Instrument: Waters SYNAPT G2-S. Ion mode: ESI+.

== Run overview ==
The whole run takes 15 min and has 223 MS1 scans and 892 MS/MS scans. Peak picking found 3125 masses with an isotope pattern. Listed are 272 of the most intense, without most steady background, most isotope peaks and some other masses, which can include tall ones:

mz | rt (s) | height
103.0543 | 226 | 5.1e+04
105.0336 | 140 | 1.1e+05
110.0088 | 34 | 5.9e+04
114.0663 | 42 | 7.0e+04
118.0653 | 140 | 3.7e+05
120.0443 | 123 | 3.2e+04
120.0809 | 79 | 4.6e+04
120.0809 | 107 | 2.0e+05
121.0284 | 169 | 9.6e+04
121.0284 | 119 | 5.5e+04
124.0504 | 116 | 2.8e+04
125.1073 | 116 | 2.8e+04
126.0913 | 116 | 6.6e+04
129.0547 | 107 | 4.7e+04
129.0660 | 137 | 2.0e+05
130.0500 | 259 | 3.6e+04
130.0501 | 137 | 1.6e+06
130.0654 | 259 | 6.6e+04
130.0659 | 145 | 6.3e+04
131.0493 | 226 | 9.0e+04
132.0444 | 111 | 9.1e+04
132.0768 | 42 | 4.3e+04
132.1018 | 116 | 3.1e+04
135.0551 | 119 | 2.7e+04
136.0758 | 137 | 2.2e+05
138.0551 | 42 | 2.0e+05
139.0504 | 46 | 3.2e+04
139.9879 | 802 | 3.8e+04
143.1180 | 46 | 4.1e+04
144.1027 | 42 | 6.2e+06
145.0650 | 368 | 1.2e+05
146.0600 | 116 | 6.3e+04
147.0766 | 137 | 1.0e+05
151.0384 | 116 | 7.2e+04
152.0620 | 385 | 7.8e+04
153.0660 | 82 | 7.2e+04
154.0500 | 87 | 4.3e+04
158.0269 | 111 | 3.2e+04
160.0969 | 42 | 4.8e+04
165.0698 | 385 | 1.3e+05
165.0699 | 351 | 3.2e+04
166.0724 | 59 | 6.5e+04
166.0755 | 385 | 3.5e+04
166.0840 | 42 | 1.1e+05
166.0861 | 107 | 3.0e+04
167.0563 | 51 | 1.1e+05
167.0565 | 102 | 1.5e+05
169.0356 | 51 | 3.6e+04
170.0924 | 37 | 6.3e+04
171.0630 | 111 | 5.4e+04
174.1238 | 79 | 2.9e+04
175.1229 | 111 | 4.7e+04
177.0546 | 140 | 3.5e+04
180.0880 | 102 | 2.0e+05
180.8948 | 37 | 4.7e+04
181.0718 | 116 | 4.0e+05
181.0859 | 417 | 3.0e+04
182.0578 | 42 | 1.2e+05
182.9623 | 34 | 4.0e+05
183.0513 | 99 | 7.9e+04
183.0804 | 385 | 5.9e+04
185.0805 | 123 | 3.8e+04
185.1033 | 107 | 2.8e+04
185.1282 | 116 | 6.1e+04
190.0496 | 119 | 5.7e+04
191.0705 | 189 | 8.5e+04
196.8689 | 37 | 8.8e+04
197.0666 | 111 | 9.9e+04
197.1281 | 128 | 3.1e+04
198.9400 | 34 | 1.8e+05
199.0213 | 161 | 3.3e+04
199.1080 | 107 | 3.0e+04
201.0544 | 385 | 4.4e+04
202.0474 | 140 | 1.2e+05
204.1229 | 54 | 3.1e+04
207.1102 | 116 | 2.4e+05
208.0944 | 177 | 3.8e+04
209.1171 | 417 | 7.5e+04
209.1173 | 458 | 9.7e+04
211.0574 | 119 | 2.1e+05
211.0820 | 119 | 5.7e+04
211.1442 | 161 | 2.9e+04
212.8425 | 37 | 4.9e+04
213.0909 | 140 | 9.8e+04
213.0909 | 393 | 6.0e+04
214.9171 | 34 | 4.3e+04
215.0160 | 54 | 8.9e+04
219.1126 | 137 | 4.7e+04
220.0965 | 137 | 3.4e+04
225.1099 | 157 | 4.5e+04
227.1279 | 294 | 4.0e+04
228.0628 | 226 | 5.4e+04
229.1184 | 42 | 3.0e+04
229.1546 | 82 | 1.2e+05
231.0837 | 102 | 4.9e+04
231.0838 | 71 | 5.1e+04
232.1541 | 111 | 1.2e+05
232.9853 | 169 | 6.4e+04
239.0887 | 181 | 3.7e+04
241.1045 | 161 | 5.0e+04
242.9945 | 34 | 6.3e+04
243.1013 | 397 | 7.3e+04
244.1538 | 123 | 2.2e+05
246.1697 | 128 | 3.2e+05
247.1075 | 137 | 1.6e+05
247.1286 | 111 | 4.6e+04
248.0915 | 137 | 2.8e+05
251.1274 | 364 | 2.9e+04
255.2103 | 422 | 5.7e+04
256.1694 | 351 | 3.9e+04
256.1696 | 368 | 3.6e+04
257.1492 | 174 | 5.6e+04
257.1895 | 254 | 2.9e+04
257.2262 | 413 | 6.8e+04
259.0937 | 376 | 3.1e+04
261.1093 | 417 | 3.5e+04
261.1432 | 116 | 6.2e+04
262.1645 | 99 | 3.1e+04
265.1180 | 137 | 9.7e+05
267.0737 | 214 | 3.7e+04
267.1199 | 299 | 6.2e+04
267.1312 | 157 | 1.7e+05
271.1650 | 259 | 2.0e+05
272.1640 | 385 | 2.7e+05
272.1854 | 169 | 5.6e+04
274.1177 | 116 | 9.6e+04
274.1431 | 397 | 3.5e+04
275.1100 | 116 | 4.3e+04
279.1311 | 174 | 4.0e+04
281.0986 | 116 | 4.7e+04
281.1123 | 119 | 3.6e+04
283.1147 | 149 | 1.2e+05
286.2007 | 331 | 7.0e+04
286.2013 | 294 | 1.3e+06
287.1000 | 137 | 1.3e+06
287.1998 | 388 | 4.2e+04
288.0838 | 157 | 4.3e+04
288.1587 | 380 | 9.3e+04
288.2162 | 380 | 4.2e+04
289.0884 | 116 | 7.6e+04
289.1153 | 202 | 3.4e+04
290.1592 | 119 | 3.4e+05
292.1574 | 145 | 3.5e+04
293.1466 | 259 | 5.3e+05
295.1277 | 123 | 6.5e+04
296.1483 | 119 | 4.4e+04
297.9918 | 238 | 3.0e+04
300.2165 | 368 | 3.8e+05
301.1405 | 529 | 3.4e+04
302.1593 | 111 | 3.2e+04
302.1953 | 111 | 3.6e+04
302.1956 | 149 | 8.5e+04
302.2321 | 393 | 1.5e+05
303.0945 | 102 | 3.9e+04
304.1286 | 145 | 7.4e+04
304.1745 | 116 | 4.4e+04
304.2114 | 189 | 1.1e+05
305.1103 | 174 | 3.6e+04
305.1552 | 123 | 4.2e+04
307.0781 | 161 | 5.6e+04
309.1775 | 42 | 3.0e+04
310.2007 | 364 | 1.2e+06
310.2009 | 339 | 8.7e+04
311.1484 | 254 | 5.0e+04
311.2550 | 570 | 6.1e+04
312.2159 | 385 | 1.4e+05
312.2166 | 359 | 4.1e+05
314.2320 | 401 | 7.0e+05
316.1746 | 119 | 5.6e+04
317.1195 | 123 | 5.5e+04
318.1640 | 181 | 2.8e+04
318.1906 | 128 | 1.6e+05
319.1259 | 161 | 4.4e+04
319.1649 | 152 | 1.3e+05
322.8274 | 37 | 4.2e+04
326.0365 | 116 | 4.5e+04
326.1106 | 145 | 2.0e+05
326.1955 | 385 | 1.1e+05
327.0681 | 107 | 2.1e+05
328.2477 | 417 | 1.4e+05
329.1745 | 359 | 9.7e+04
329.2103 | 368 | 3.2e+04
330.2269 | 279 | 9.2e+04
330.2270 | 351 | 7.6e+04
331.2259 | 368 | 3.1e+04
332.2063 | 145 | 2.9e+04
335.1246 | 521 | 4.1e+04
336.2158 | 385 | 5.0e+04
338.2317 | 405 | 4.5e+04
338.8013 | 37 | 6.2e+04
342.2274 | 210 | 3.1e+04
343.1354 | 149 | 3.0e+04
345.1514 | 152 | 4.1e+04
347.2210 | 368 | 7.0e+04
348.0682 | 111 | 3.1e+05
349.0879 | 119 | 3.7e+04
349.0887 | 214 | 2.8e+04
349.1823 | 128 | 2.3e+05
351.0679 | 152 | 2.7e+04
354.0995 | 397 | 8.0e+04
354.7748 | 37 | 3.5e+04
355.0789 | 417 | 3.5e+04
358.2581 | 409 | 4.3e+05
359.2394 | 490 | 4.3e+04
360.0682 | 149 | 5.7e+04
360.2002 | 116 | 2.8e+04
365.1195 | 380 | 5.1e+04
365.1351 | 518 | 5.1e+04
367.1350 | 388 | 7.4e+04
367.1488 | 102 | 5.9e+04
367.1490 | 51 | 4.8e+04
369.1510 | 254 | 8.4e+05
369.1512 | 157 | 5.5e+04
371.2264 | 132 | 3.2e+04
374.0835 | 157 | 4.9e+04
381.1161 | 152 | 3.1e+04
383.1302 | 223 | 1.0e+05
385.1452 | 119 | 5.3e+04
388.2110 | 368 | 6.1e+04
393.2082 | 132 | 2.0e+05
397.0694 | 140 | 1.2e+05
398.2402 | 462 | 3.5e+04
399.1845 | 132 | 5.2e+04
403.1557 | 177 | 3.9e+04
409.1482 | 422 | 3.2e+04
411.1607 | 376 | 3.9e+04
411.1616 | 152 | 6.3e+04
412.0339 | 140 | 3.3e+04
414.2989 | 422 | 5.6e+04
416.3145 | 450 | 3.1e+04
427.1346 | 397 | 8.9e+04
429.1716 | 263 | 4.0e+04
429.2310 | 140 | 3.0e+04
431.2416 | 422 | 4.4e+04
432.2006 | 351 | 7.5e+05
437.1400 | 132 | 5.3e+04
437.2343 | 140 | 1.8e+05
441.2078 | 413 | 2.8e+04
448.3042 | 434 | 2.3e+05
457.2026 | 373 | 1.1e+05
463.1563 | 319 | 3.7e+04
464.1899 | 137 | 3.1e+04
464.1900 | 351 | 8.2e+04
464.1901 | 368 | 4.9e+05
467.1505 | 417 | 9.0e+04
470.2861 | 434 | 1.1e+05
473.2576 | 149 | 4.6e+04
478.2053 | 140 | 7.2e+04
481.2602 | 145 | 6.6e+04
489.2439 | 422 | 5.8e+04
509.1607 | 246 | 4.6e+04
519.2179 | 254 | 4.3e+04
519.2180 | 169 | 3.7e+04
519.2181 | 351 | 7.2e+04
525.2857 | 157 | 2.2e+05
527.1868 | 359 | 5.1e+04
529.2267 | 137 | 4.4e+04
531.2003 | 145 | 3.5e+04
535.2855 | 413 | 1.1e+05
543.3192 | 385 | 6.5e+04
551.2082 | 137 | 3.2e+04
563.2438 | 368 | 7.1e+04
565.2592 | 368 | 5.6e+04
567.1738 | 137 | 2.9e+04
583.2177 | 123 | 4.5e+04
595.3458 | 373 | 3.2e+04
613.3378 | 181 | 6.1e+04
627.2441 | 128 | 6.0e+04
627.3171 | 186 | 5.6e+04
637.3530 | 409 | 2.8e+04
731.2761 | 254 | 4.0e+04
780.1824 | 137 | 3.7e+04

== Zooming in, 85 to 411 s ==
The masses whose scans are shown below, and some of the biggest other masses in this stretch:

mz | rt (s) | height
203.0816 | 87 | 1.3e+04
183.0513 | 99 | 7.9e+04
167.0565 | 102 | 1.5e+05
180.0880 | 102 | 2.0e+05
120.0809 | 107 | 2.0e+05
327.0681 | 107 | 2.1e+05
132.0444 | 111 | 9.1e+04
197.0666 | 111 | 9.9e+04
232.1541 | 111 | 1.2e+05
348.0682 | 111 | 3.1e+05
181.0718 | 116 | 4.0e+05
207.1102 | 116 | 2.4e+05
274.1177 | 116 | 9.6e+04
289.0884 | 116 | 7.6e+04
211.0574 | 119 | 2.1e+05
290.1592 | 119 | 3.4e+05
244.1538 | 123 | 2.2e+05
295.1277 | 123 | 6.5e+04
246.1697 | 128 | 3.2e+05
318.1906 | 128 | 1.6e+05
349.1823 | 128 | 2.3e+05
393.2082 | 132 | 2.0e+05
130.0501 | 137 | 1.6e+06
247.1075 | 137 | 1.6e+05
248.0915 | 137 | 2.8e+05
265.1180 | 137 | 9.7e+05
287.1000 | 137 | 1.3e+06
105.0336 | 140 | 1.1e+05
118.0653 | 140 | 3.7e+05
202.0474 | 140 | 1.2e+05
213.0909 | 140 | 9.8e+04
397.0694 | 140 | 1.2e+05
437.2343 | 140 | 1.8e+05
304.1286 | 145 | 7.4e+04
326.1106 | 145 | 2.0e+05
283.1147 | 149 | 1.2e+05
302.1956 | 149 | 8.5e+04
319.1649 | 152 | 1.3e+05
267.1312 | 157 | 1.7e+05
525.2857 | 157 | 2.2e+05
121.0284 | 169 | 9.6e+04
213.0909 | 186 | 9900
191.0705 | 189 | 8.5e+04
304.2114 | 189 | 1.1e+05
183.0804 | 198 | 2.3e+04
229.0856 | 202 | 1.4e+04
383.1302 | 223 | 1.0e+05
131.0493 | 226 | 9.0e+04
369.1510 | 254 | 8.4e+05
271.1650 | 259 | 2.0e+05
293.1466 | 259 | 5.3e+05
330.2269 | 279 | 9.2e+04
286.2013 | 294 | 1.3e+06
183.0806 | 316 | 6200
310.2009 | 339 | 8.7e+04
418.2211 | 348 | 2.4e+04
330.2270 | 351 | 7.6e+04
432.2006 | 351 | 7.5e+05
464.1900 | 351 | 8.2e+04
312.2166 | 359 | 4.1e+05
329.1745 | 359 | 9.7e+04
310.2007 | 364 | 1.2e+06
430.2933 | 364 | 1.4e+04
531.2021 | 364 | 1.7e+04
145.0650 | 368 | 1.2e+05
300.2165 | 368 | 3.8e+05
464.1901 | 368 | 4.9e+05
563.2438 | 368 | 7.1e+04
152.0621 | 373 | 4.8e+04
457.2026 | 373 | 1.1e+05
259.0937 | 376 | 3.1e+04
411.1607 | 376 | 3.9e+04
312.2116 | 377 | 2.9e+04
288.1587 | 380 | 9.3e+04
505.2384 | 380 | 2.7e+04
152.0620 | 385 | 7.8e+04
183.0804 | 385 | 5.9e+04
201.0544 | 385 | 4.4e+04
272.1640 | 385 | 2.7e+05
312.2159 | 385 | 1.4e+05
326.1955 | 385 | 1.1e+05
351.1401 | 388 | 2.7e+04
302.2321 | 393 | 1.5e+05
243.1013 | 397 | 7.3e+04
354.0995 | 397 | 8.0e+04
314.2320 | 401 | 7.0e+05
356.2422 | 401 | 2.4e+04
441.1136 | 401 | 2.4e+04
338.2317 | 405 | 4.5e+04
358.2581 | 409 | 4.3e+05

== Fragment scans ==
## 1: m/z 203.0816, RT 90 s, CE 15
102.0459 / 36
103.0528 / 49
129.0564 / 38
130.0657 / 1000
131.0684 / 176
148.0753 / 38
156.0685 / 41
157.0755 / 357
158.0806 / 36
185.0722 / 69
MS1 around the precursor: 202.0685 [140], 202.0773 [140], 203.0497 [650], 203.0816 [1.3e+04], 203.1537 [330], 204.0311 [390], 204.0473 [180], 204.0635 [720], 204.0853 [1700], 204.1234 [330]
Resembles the [M+H]+ spectrum of Indole-3-acetyl-L-alanine (CC(NC(=O)Cc1c[nH]c2ccccc12)C(=O)O, m/z 247.1077); the precursor differs by -C2H4O. 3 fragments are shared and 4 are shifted. Formula C11H10N2O2, [M+H]+. Treat the relationship as a lead only.
Peaks:
185.0722 C11H9N2O+
157.0755 C10H9N2+
130.0657 C9H8N+

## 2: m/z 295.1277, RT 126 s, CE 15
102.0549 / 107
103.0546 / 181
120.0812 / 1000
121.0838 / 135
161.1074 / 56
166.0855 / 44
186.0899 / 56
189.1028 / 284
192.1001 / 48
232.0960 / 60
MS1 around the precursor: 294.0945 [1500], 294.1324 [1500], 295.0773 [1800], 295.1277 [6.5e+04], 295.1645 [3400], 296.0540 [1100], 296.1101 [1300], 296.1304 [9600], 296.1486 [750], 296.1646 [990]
Ion C14H19N2O5+, likely [M+H]+ of C14H18N2O5; structure open. (p = 0.98). Class: Carboxylic acids and derivatives.
Peaks:
232.0960 C13H14NO3+
189.1028 C11H13N2O+
186.0899 C12H12NO+
166.0855 C9H12NO2+
161.1074 C10H13N2+
120.0812 C8H10N+
103.0546 C8H7+
102.0549 C4H8NO2+

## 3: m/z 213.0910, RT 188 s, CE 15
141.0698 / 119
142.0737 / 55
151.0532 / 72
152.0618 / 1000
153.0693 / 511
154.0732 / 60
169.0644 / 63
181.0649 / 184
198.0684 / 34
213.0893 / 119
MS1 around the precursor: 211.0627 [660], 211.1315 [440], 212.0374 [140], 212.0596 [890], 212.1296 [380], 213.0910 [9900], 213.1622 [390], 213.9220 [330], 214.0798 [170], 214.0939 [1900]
The ion is C14H13O2+. (p = 1.00). Class: Phenols.
Peaks:
213.0893 C14H13O2+ (precursor)
181.0649 C13H9O+
169.0644 C12H9O+
153.0693 C12H9+
151.0532 C12H7+
141.0698 C11H9+

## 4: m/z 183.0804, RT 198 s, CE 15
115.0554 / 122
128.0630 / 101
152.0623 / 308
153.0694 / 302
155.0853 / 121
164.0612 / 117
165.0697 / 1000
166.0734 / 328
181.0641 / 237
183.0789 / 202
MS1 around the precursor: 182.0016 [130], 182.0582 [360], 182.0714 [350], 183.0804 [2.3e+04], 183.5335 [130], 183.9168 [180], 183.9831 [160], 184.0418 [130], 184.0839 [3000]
The ion is C13H11O+. (p = 0.99).
Peaks:
183.0789 C13H11O+ (precursor)
165.0697 C13H9+
155.0853 C12H11+
153.0694 C12H9+
115.0554 C9H7+

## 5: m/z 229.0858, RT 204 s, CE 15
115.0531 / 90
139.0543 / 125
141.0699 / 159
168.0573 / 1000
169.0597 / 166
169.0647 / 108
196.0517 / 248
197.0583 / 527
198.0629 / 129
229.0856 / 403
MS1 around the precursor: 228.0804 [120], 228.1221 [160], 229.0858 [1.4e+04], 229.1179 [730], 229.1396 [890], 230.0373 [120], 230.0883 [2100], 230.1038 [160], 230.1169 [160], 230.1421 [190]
The ion is C14H13O3+. (p = 1.00).
Peaks:
229.0856 C14H13O3+ (precursor)
197.0583 C13H9O2+
169.0647 C12H9O+
141.0699 C11H9+
139.0543 C11H7+
115.0531 C9H7+

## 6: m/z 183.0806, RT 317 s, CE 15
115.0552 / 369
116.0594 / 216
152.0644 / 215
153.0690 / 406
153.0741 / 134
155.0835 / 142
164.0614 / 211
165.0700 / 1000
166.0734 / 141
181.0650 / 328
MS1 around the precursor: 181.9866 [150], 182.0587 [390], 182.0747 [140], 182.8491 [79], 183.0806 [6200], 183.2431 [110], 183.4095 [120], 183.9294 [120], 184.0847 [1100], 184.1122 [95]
The ion is C13H11O+. (p = 0.99).
Peaks:
165.0700 C13H9+
153.0690 C12H9+
115.0552 C9H7+

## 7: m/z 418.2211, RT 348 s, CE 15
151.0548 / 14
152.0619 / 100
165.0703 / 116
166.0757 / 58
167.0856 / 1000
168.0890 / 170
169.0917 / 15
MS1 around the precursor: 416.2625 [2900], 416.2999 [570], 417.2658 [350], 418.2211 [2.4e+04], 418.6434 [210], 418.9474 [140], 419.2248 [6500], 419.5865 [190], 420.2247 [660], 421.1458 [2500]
The ion is C23H32NO6+. (p = 0.98). Class: Benzene and substituted derivatives.
Peaks:
167.0856 C13H11+
165.0703 C13H9+

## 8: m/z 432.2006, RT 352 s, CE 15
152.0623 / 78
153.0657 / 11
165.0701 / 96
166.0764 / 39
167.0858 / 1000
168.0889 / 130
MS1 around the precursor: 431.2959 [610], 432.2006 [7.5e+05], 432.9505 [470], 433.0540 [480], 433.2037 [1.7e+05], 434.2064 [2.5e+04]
Diphenhydramine N-glucuronide, C23H30NO7, [M]+, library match (level 2). SMILES C[N+](C)(CCOC(c1ccccc1)c1ccccc1)C1OC(C(=O)O)C(O)C(O)C1O. Compound class: Organic oxygen compounds > Organooxygen compounds.
Peaks:
167.0858 C13H11+ (*C(c1ccccc1)c1ccccc1)
165.0701 C13H9+

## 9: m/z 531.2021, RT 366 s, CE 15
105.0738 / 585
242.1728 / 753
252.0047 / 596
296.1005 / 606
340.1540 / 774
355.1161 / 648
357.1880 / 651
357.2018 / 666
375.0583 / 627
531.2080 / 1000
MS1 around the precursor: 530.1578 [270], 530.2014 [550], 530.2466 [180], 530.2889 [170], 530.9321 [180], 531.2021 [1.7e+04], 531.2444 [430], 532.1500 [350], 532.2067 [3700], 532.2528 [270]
Ion C22H36NaO13+, likely [M+Na]+ of C22H36O13; structure open. This scan alone may not settle the call. (p = 0.93).
Peaks:
531.2080 C22H36NaO13+ (precursor)
357.2018 C20H30NaO4+

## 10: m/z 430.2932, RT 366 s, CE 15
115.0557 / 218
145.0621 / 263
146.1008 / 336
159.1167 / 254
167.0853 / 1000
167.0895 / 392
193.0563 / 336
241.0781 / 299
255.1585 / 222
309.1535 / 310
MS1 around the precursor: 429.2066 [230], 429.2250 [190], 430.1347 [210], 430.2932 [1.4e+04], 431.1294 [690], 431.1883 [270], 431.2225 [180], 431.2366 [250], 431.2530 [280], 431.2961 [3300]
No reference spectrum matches. No confident formula. Low-mass fragments fit 159.1167 C12H15+.

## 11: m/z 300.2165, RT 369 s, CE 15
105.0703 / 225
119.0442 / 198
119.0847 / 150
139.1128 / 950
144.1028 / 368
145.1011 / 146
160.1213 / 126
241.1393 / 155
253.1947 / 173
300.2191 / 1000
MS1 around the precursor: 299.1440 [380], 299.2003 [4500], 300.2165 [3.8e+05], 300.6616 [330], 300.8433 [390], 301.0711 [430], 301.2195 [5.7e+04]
Best ion formula, uncertain: C16H30NO4+. (p = 0.59).
Peaks:
300.2191 C16H30NO4+ (precursor)
145.1011 C11H13+
144.1028 C7H14NO2+
139.1128 C9H15O+
119.0847 C9H11+
105.0703 C8H9+

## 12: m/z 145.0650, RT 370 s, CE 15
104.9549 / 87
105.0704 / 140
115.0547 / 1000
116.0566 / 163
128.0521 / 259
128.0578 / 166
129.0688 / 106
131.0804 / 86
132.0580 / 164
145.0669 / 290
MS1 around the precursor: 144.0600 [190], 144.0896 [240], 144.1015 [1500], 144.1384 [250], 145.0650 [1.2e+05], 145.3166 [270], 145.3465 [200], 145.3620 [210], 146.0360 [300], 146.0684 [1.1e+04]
The ion is C10H9O+. (p = 0.95).
Structure candidates for C10H8O [M+H]+, most likely first:
1,3-dimethylidene-2-benzofuran, C=c1oc(=C)c2ccccc12 (0.07)
not listed (0.93)
Peaks:
115.0547 C9H7+

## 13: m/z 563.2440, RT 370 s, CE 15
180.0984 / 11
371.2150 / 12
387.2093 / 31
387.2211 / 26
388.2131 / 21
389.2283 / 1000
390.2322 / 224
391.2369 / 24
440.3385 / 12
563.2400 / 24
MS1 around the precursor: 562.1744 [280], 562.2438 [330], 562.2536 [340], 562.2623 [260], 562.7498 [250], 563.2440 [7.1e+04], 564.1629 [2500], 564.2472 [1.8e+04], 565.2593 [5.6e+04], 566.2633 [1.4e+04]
Ion C27H40NaO11+, likely [M+Na]+ of C27H40O11; structure open. This scan alone may not settle the call. (p = 0.92).
Structure candidates for C27H40O11 [M+Na]+, most likely first:
Tetrahydroaldosterone-3-glucuronide, CC12CCC(OC3OC(C(=O)O)C(O)C(O)C3O)CC1CCC1C2C2CC3(C(O)O2)C(C(=O)CO)CCC13 (0.15)
CC12CCC(O)CC1CCC1C2C(=O)CC2(C)C1CCC2(O)C(=O)COC1OC(C(=O)O)C(O)C(O)C1O (0.11)
not listed (0.74)
Peaks:
389.2283 C21H34NaO5+

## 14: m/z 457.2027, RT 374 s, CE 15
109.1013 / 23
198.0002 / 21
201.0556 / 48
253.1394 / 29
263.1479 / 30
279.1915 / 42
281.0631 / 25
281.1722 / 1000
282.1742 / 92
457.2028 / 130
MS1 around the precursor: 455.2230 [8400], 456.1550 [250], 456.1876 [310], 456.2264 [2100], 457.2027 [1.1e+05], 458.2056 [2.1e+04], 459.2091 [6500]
Reads as metal adduct ion. (p = 0.64)

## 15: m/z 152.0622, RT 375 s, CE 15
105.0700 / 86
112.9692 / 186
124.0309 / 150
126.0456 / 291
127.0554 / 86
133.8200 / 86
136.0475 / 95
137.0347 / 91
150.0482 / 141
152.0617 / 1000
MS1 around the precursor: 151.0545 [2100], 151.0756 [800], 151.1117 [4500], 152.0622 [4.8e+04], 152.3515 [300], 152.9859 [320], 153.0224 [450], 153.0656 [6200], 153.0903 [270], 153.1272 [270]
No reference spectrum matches. No confident formula. Losses from the precursor: C2H4 to 124.0309.

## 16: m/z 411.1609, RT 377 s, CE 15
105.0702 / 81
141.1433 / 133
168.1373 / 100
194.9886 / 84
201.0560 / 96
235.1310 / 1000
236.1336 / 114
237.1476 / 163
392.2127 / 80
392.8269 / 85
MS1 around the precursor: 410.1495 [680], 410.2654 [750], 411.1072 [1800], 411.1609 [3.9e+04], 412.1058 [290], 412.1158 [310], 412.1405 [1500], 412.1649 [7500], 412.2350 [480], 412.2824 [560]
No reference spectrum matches. No confident formula. Losses from the precursor: C6H8O6 to 235.1310. Low-mass fragments fit 105.0702 C8H9+.

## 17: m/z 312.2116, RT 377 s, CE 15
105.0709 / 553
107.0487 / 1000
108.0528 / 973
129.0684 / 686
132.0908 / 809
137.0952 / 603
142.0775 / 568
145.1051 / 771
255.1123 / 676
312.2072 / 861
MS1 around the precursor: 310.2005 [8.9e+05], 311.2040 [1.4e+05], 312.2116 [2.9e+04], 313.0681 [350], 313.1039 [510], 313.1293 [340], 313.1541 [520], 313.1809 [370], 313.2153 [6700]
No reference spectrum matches. No confident formula. Low-mass fragments fit 105.0709 C8H9+.

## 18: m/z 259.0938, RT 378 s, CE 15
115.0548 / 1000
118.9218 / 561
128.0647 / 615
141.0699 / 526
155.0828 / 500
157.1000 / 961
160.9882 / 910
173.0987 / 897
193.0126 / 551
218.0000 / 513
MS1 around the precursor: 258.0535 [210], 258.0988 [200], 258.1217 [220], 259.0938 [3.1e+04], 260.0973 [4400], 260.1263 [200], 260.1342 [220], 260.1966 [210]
Best ion formula, uncertain: C13H16NaO4+. Another ion of the same compound would help confirm this. Much of the strong signal is not assigned to this ion.

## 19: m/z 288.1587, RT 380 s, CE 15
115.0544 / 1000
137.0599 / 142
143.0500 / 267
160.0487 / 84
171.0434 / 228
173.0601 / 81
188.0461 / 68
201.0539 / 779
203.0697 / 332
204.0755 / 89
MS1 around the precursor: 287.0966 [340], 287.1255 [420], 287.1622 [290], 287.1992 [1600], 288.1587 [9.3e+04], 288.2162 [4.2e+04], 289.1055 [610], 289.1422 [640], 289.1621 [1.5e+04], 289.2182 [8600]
The ion is C17H22NO3+. This scan alone may not settle the call. (p = 0.96).
Peaks:
203.0697 C12H11O3+
201.0539 C12H9O3+
173.0601 C11H9O2+
171.0434 C11H7O2+
143.0500 C10H7O+
137.0599 C8H9O2+
115.0544 C9H7+

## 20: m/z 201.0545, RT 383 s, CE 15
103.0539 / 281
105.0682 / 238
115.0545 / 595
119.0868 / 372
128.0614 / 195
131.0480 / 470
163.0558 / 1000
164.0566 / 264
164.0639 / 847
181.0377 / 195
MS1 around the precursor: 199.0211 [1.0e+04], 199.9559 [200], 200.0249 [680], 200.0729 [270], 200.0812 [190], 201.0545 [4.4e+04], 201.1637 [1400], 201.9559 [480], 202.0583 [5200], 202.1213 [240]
Best ion formula, uncertain: C12H9O3+. Much of the strong signal is not assigned to this ion.

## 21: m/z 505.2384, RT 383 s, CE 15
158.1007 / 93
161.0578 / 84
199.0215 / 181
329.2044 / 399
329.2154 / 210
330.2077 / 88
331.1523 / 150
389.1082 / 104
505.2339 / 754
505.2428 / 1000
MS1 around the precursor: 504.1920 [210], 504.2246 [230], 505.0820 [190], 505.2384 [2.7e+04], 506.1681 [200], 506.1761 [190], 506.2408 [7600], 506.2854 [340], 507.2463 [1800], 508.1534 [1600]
Best ion formula, uncertain: C25H38NaO9+. This scan alone may not settle the call.

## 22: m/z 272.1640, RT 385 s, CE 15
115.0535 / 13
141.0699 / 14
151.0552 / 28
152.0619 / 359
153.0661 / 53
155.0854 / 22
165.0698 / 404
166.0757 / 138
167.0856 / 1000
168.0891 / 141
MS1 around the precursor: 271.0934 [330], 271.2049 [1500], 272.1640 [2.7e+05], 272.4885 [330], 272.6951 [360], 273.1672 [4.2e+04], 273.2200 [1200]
C17H21NO2, seen as [M+H]+. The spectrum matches Diphenhydramine-N-oxide, c1cccc(C(OCC[N+](C)(C)[O-])c2ccccc2)c1 (MSI level 2).
Peaks:
167.0856 C13H11+ (*C(c1ccccc1)c1ccccc1)
155.0854 C12H11+
141.0699 C11H9+
115.0535 C9H7+

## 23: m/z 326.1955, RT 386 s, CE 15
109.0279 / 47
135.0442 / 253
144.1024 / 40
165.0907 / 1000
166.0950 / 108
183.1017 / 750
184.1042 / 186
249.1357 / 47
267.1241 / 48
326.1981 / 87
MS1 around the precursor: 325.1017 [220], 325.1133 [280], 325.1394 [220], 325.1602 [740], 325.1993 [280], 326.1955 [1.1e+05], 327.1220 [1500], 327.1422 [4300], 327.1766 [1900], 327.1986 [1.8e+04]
Best ion formula, uncertain: C17H28NO5+. (p = 0.88).
Peaks:
326.1981 C17H28NO5+ (precursor)
267.1241 C14H19O5+
183.1017 C10H15O3+
165.0907 C10H13O2+
144.1024 C7H14NO2+
135.0442 C8H7O2+
109.0279 C6H5O2+

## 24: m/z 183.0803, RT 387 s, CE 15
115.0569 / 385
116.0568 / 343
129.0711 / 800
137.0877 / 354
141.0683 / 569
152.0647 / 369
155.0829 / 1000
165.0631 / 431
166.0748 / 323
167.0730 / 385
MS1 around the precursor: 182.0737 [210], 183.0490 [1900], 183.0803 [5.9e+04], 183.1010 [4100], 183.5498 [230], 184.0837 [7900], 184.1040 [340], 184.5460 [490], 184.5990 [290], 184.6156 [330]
The ion is C13H11O+. This scan alone may not settle the call. Much of the strong signal is not assigned to this ion.

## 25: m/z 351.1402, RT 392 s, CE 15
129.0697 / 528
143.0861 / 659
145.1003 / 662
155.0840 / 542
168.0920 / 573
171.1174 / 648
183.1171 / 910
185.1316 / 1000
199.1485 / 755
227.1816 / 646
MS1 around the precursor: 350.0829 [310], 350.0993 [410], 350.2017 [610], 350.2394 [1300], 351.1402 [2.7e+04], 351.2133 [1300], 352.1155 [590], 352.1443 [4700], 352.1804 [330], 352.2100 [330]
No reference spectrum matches. No confident formula. Low-mass fragments fit 171.1174 C13H15+, 143.0861 C11H11+.

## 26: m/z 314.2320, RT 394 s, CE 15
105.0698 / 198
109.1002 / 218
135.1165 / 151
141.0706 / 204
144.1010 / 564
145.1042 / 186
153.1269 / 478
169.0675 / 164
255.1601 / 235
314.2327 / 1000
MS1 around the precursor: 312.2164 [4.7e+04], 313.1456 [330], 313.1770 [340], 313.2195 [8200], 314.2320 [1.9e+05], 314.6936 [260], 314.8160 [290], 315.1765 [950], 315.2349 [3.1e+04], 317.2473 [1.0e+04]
Best ion formula, uncertain: C17H32NO4+. (p = 0.57).
Peaks:
314.2327 C17H32NO4+ (precursor)
255.1601 C14H23O4+
153.1269 C10H17O+
144.1010 C7H14NO2+
141.0706 C11H9+
135.1165 C10H15+
109.1002 C8H13+
105.0698 C8H9+

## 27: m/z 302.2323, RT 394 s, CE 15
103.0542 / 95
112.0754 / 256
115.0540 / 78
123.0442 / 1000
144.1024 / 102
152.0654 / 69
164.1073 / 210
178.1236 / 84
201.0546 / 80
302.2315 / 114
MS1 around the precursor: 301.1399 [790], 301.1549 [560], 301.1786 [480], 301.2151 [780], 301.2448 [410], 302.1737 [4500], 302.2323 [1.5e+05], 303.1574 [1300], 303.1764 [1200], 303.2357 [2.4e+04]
Best ion formula, uncertain: C16H32NO4+. (p = 0.56).
Peaks:
302.2315 C16H32NO4+ (precursor)
164.1073 C10H14NO+
144.1024 C7H14NO2+
123.0442 C7H7O2+
115.0540 C9H7+
112.0754 C6H10NO+
103.0542 C8H7+

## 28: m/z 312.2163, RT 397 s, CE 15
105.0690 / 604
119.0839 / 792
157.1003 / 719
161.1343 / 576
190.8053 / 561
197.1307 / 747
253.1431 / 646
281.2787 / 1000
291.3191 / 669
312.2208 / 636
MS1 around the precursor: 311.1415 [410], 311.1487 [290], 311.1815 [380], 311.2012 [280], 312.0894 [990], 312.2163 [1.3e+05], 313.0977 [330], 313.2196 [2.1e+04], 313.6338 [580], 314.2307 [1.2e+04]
Best ion formula, uncertain: C17H30NO4+. This scan alone may not settle the call. Much of the strong signal is not assigned to this ion.

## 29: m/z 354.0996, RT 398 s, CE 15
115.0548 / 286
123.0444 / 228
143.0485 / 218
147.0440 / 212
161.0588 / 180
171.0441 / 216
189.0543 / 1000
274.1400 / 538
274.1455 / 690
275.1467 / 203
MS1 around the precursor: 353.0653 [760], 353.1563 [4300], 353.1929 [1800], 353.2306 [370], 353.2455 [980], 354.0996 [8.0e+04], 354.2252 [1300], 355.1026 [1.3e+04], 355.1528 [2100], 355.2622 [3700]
Ion C16H20NO6S+, likely [M+H]+ of C16H19NO6S; structure open. (p = 0.92).
Peaks:
274.1455 C16H20NO3+
189.0543 C11H9O3+
171.0441 C11H7O2+
161.0588 C10H9O2+
147.0440 C9H7O2+
143.0485 C10H7O+
123.0444 C7H7O2+
115.0548 C9H7+

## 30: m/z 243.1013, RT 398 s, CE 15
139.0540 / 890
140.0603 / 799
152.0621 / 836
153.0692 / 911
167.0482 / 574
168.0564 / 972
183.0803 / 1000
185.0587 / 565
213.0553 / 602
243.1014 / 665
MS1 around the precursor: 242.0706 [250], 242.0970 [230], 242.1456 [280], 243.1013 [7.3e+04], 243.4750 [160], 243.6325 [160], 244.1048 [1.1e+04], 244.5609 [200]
The ion is C15H15O3+. (p = 1.00).
Peaks:
243.1014 C15H15O3+ (precursor)
213.0553 C13H9O3+
185.0587 C12H9O2+
183.0803 C13H11O+
167.0482 C12H7O+
153.0692 C12H9+
139.0540 C11H7+

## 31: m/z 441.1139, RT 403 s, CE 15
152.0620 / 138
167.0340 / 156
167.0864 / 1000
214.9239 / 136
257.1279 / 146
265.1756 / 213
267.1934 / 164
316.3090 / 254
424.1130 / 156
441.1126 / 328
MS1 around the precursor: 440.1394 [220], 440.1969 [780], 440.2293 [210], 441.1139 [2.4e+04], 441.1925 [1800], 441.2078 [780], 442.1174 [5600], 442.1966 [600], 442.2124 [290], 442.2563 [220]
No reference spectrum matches. No confident formula.

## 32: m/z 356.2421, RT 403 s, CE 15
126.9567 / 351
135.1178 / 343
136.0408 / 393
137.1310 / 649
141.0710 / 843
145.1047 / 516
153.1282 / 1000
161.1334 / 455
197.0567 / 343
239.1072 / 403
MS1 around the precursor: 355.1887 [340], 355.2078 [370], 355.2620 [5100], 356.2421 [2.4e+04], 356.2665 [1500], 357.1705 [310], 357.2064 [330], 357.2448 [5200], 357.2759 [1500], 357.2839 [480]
Best ion formula, uncertain: C19H34NO5+. This scan alone may not settle the call. Much of the strong signal is not assigned to this ion.

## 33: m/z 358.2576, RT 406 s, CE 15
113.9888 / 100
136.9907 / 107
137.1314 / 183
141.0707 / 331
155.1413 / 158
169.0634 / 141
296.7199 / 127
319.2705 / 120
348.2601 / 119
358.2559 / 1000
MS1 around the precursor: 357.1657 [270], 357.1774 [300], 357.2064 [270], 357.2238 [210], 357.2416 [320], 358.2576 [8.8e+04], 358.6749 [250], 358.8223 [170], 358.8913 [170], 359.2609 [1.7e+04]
The ion is C19H36NO5+. This scan alone may not settle the call.

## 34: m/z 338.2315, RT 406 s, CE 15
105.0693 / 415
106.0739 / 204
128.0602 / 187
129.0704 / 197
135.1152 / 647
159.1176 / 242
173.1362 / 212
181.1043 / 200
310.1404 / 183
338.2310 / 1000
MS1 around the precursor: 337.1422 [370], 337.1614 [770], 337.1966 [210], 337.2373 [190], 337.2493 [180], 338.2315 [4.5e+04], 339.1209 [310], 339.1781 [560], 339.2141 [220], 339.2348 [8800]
Best ion formula, uncertain: C19H32NO4+. This scan alone may not settle the call. Much of the strong signal is not assigned to this ion.

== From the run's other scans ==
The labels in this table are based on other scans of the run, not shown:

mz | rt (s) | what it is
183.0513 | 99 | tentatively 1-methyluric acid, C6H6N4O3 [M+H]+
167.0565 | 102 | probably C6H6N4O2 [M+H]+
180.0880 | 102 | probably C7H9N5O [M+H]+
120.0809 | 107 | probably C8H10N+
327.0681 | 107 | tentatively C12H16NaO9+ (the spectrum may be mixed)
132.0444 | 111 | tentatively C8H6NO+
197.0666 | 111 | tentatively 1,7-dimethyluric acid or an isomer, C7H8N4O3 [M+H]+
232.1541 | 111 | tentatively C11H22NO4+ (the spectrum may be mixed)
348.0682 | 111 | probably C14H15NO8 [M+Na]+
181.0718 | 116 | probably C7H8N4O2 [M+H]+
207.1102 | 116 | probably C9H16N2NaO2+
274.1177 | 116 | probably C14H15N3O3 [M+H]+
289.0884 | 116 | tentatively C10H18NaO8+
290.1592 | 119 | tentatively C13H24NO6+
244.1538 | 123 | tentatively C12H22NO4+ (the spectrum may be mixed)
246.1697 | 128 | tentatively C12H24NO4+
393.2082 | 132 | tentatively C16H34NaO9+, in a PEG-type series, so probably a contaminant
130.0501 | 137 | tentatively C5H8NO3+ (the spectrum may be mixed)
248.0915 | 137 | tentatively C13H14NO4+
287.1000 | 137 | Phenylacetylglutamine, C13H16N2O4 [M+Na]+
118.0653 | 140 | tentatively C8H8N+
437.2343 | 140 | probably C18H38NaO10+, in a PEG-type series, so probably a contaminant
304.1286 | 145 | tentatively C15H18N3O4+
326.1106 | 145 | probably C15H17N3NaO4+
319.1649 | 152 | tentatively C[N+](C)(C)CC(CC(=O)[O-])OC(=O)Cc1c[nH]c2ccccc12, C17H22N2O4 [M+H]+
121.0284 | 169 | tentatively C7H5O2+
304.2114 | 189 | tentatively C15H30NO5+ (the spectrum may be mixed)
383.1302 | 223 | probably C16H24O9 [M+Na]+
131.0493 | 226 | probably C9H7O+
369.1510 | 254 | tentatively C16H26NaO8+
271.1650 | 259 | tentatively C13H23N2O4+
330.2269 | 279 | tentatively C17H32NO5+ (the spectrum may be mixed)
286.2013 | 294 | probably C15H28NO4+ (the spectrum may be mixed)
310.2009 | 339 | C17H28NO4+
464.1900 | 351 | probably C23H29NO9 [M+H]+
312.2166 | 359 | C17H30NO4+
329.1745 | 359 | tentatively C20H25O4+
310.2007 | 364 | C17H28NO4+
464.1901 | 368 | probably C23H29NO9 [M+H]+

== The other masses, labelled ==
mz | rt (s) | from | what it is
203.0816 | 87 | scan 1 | probably C11H10N2O2 [M+H]+
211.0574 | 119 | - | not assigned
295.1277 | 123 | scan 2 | probably C14H18N2O5 [M+H]+
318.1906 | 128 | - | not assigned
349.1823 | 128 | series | likely an ethoxylated polymer, in a series with steps of C2H4O
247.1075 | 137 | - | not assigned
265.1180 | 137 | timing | probably [M+H]+ of the molecule that gives 287.1000 (Phenylacetylglutamine)
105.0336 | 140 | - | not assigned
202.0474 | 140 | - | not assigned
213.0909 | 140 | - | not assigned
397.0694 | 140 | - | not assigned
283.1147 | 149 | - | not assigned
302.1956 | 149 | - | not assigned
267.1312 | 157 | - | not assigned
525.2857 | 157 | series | likely an ethoxylated polymer, in a series with steps of C2H4O
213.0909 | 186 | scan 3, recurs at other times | C14H13O2+ (perhaps background, or a peak's tail)
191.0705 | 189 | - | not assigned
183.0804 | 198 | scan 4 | C13H11O+
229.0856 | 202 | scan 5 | C14H13O3+
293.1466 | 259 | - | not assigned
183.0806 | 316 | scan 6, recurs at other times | C13H11O+ (perhaps background, or a peak's tail)
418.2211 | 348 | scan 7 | C23H32NO6+
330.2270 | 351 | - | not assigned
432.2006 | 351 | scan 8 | putatively Diphenhydramine N-glucuronide, C23H30NO7 [M]+
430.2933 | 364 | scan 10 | not assigned
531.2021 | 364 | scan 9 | probably C22H36O13 [M+Na]+
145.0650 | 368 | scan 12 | C10H9O+
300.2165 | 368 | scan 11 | tentatively C16H30NO4+
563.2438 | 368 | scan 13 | probably C27H40O11 [M+Na]+
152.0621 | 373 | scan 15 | not assigned
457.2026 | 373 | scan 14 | probably a metal adduct ion
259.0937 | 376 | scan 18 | tentatively C13H16NaO4+ (the spectrum may be mixed)
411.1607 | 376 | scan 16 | not assigned
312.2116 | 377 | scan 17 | not assigned
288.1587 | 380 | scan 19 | probably C17H22NO3+
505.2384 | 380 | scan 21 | tentatively C25H38NaO9+
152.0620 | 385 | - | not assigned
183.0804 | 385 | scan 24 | probably C13H11O+ (the spectrum may be mixed)
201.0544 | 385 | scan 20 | tentatively C12H9O3+ (the spectrum may be mixed)
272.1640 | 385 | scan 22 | putatively Diphenhydramine-N-oxide, C17H21NO2 [M+H]+
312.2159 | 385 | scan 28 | tentatively C17H30NO4+ (the spectrum may be mixed)
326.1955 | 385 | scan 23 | tentatively C17H28NO5+
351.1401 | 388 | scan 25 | not assigned
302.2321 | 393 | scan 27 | tentatively C16H32NO4+
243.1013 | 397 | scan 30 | C15H15O3+
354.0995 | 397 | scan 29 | probably C16H19NO6S [M+H]+
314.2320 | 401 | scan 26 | tentatively C17H32NO4+
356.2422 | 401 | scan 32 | tentatively C19H34NO5+ (the spectrum may be mixed)
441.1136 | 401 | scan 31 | not assigned
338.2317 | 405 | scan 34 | tentatively C19H32NO4+ (the spectrum may be mixed)
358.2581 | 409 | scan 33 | probably C19H36NO5+

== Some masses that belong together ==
- At 137 s, 2 masses probably come from one molecule, Phenylacetylglutamine (C13H16N2O4): 287.1000 [M+Na]+ and 265.1180 [M+H]+.